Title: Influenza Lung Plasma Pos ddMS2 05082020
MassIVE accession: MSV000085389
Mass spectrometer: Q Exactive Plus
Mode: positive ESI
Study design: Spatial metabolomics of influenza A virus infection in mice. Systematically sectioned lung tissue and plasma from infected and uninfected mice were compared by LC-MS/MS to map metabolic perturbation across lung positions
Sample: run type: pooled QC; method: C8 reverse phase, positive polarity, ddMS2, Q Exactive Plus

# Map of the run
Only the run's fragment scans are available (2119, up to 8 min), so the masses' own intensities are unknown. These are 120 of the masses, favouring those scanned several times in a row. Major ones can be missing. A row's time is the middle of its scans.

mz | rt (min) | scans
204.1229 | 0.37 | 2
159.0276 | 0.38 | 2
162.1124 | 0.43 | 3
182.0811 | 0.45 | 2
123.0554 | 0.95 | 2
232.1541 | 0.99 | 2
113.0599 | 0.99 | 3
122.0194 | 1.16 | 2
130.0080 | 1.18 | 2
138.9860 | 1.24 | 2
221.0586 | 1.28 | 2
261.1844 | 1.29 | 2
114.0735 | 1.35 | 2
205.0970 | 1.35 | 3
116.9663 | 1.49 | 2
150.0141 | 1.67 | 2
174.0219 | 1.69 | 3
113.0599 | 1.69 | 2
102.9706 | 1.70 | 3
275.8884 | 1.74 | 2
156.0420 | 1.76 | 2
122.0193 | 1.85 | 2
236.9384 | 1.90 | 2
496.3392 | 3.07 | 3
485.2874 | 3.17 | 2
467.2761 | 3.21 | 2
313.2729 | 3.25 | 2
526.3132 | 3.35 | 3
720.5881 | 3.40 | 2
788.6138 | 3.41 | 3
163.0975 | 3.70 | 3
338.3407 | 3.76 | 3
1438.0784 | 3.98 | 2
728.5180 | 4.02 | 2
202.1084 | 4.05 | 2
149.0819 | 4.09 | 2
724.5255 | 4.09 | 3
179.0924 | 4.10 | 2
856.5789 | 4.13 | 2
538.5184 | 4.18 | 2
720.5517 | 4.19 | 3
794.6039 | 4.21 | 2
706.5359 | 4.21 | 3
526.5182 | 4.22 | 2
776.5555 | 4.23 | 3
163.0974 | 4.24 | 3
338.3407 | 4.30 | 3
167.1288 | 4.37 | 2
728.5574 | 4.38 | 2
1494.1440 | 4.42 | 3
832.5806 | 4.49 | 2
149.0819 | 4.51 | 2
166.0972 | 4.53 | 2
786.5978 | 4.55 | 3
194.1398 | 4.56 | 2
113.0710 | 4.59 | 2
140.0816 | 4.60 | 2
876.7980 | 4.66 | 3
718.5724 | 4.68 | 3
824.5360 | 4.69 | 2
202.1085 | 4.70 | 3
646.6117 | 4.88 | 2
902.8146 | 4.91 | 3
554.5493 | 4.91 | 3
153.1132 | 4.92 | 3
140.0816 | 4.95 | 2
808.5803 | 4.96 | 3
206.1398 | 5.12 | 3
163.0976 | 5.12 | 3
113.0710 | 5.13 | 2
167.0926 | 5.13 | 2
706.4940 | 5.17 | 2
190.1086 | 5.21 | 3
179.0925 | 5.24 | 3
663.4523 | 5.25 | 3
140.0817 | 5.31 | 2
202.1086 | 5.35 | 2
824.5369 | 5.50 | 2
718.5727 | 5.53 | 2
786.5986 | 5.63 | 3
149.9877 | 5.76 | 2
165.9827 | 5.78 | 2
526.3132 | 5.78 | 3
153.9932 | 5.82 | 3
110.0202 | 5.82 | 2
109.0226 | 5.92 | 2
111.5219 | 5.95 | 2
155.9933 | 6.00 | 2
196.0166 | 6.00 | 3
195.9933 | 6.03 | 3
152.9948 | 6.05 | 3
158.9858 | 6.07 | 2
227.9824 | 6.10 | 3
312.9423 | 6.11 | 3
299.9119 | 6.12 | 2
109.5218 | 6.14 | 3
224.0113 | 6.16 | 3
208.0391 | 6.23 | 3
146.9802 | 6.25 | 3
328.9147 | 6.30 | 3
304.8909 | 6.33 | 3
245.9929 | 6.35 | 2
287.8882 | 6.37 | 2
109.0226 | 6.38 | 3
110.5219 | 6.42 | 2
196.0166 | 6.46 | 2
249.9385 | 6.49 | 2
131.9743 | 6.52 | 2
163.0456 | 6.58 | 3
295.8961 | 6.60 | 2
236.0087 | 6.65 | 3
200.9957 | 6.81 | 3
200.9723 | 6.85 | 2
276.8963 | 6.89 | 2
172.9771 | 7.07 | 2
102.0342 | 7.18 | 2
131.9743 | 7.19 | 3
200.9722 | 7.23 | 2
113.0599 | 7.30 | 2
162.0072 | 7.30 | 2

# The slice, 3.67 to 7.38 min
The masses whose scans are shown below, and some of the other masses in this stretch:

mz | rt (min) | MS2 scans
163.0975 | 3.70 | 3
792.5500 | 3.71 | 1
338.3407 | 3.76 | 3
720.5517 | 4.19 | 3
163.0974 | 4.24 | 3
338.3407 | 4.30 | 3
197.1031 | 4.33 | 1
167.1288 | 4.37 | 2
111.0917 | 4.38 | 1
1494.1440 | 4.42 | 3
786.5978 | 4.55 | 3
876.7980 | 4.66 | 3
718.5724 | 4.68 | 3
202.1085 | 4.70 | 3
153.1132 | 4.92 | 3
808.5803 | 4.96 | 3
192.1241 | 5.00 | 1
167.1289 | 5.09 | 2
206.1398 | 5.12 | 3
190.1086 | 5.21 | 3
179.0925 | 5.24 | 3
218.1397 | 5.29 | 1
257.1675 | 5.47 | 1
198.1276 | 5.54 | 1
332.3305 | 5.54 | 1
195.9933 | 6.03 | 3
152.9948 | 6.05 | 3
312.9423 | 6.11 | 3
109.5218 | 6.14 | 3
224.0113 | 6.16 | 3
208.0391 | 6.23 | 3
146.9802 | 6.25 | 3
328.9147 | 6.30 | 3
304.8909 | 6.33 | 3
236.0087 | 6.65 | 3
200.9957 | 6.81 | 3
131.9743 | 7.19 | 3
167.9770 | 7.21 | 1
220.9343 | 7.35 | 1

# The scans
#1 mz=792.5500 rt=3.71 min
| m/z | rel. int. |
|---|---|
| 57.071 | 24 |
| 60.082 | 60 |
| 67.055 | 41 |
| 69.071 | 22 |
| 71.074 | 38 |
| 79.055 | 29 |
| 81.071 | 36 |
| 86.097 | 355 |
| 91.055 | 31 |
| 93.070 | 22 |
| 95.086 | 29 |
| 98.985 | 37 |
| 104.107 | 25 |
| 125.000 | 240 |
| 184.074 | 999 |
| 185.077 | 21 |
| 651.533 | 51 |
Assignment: Ion formula C45H79NO8P+; adduct and structure open. Class: Glycerophospholipids.

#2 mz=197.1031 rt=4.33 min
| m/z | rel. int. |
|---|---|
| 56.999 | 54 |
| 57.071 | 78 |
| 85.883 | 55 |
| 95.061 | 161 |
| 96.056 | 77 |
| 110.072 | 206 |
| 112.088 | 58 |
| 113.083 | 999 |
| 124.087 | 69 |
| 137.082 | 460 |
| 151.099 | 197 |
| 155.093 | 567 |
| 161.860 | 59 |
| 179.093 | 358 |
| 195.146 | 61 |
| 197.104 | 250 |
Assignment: Losses from the precursor: H2O to 179.093, C2H2O to 155.093, CH2O2 to 151.099, C2H4O2 to 137.082. Likely formula C8H12N4O2 ([M+H]+, ion C8H13N4O2+). This scan alone may not settle the call.

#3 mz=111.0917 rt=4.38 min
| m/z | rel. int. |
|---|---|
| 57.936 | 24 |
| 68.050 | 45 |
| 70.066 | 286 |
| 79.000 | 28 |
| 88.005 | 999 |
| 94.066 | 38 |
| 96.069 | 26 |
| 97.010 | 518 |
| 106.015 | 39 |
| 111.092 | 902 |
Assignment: Ion formula C6H11N2+; adduct and structure open. May be an in-source fragment. Some main peaks are unassigned, so the spectrum may be mixed.

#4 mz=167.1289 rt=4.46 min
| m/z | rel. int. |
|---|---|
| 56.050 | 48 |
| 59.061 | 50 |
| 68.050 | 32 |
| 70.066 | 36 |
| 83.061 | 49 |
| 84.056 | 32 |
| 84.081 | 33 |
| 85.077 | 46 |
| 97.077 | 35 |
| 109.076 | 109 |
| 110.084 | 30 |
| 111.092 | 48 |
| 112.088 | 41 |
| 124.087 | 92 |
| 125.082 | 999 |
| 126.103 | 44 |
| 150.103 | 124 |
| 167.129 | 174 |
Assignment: Ion formula C8H15N4+; adduct and structure open.

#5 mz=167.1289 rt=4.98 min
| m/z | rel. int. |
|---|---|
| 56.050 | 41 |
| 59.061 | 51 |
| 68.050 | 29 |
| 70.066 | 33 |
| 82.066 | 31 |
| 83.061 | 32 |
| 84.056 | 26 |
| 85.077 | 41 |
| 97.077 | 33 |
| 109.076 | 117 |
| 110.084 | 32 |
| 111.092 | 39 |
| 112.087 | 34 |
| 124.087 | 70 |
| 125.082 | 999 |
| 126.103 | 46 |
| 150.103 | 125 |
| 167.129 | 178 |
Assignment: Fragments: 150.103 C8H12N3+, 126.103 C6H12N3+, 125.082 C5H9N4+, 124.087 C6H10N3+, 109.076 C6H9N2+, 59.061 C2H7N2+. Ion formula C8H15N4+; adduct and structure open.

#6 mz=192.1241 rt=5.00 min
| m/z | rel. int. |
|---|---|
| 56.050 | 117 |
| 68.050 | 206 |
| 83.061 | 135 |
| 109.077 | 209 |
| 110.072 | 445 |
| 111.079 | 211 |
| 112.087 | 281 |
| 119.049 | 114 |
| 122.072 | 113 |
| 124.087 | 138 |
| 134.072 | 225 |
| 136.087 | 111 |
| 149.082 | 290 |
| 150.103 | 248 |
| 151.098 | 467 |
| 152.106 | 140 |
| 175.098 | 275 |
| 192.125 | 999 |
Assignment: Assigned product ions: 151.098 C7H11N4+, 110.072 C5H8N3+. Best ion formula, uncertain: C9H14N5+.

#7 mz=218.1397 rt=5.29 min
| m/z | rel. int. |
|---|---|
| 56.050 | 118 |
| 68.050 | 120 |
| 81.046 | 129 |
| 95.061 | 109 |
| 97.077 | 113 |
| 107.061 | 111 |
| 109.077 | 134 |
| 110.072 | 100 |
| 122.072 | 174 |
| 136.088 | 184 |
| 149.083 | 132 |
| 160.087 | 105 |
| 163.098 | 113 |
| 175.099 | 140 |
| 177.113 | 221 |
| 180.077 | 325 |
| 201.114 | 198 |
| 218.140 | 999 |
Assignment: Losses from the precursor: NH3 to 201.114. Best ion formula, uncertain: C11H16N5+. This spectrum alone may not be enough to confirm it.

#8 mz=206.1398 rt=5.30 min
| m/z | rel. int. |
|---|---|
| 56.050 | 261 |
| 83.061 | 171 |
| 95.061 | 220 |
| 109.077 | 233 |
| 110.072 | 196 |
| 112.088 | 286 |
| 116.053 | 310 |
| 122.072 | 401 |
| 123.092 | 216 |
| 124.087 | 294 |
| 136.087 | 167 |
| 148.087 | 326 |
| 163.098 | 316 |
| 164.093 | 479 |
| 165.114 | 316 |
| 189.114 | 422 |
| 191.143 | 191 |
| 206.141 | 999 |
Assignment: Assigned ions: 189.114 C10H13N4+, 164.093 C7H10N5+. Best ion formula, uncertain: C10H16N5+.

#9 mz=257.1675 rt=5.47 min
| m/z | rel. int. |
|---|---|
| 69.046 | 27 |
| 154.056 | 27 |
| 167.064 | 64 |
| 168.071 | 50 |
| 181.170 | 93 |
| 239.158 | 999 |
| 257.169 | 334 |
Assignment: Best ion formula, uncertain: C13H25N2OS+.

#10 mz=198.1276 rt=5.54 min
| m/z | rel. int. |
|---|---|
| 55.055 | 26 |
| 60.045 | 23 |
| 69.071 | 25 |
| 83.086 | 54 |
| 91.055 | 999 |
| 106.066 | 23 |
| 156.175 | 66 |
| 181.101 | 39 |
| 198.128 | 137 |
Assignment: Ion formula C14H16N+; adduct and structure open. Class: Benzene and substituted derivatives.

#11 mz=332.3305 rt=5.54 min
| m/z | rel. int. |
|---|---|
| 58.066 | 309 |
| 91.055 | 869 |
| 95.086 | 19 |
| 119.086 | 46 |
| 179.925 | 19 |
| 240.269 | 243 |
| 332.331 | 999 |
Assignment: Ion formula C23H42N+; adduct and structure open. Class: Benzene and substituted derivatives.

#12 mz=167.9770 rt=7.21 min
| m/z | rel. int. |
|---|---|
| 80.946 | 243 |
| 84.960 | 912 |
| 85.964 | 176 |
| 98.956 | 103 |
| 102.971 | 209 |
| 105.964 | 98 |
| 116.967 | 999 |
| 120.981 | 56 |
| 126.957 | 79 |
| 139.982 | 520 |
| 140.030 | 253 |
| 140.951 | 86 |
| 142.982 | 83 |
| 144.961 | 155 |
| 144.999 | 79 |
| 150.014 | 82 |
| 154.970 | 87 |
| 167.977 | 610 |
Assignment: Likely inorganic or metal-containing ion.

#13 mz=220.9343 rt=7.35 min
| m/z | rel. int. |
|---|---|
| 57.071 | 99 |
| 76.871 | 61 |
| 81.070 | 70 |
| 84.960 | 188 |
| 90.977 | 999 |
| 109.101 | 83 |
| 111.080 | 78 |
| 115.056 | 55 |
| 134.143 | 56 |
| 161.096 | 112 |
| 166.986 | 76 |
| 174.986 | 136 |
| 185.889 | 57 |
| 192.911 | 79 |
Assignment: No confident formula. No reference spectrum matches.

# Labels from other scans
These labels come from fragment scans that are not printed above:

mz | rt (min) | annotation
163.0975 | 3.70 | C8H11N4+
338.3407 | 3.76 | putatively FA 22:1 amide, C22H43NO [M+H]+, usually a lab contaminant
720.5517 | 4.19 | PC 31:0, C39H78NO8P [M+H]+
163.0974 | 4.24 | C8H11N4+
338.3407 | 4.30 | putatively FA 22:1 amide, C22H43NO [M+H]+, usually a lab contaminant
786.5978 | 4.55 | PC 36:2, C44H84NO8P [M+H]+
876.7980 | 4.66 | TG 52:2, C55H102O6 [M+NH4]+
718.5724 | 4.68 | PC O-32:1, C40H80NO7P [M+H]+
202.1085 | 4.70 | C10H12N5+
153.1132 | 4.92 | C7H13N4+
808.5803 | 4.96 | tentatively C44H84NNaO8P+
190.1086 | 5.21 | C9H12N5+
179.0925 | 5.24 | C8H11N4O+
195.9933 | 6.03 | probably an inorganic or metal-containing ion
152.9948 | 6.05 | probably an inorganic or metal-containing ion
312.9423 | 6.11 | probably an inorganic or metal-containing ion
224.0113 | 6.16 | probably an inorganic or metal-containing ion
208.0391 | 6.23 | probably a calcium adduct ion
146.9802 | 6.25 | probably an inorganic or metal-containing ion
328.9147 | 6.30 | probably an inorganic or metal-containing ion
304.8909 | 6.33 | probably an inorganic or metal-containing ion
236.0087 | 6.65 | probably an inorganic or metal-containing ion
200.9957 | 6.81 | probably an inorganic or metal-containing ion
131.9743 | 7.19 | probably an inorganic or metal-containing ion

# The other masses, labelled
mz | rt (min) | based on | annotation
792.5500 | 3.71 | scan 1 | C45H79NO8P+
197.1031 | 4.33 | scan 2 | probably C8H12N4O2 [M+H]+
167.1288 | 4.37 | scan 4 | C8H15N4+
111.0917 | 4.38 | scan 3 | probably C6H11N2+ (the spectrum may be mixed)
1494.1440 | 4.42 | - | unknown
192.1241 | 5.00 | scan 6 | tentatively C9H14N5+
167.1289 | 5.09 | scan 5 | C8H15N4+
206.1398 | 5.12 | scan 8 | tentatively C10H16N5+
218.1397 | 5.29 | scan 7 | tentatively C11H16N5+
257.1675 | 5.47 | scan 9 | tentatively C13H25N2OS+
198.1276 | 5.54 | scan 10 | C14H16N+
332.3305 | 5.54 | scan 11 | C23H42N+
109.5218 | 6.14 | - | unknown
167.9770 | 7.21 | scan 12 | probably an inorganic or metal-containing ion
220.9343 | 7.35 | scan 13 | unknown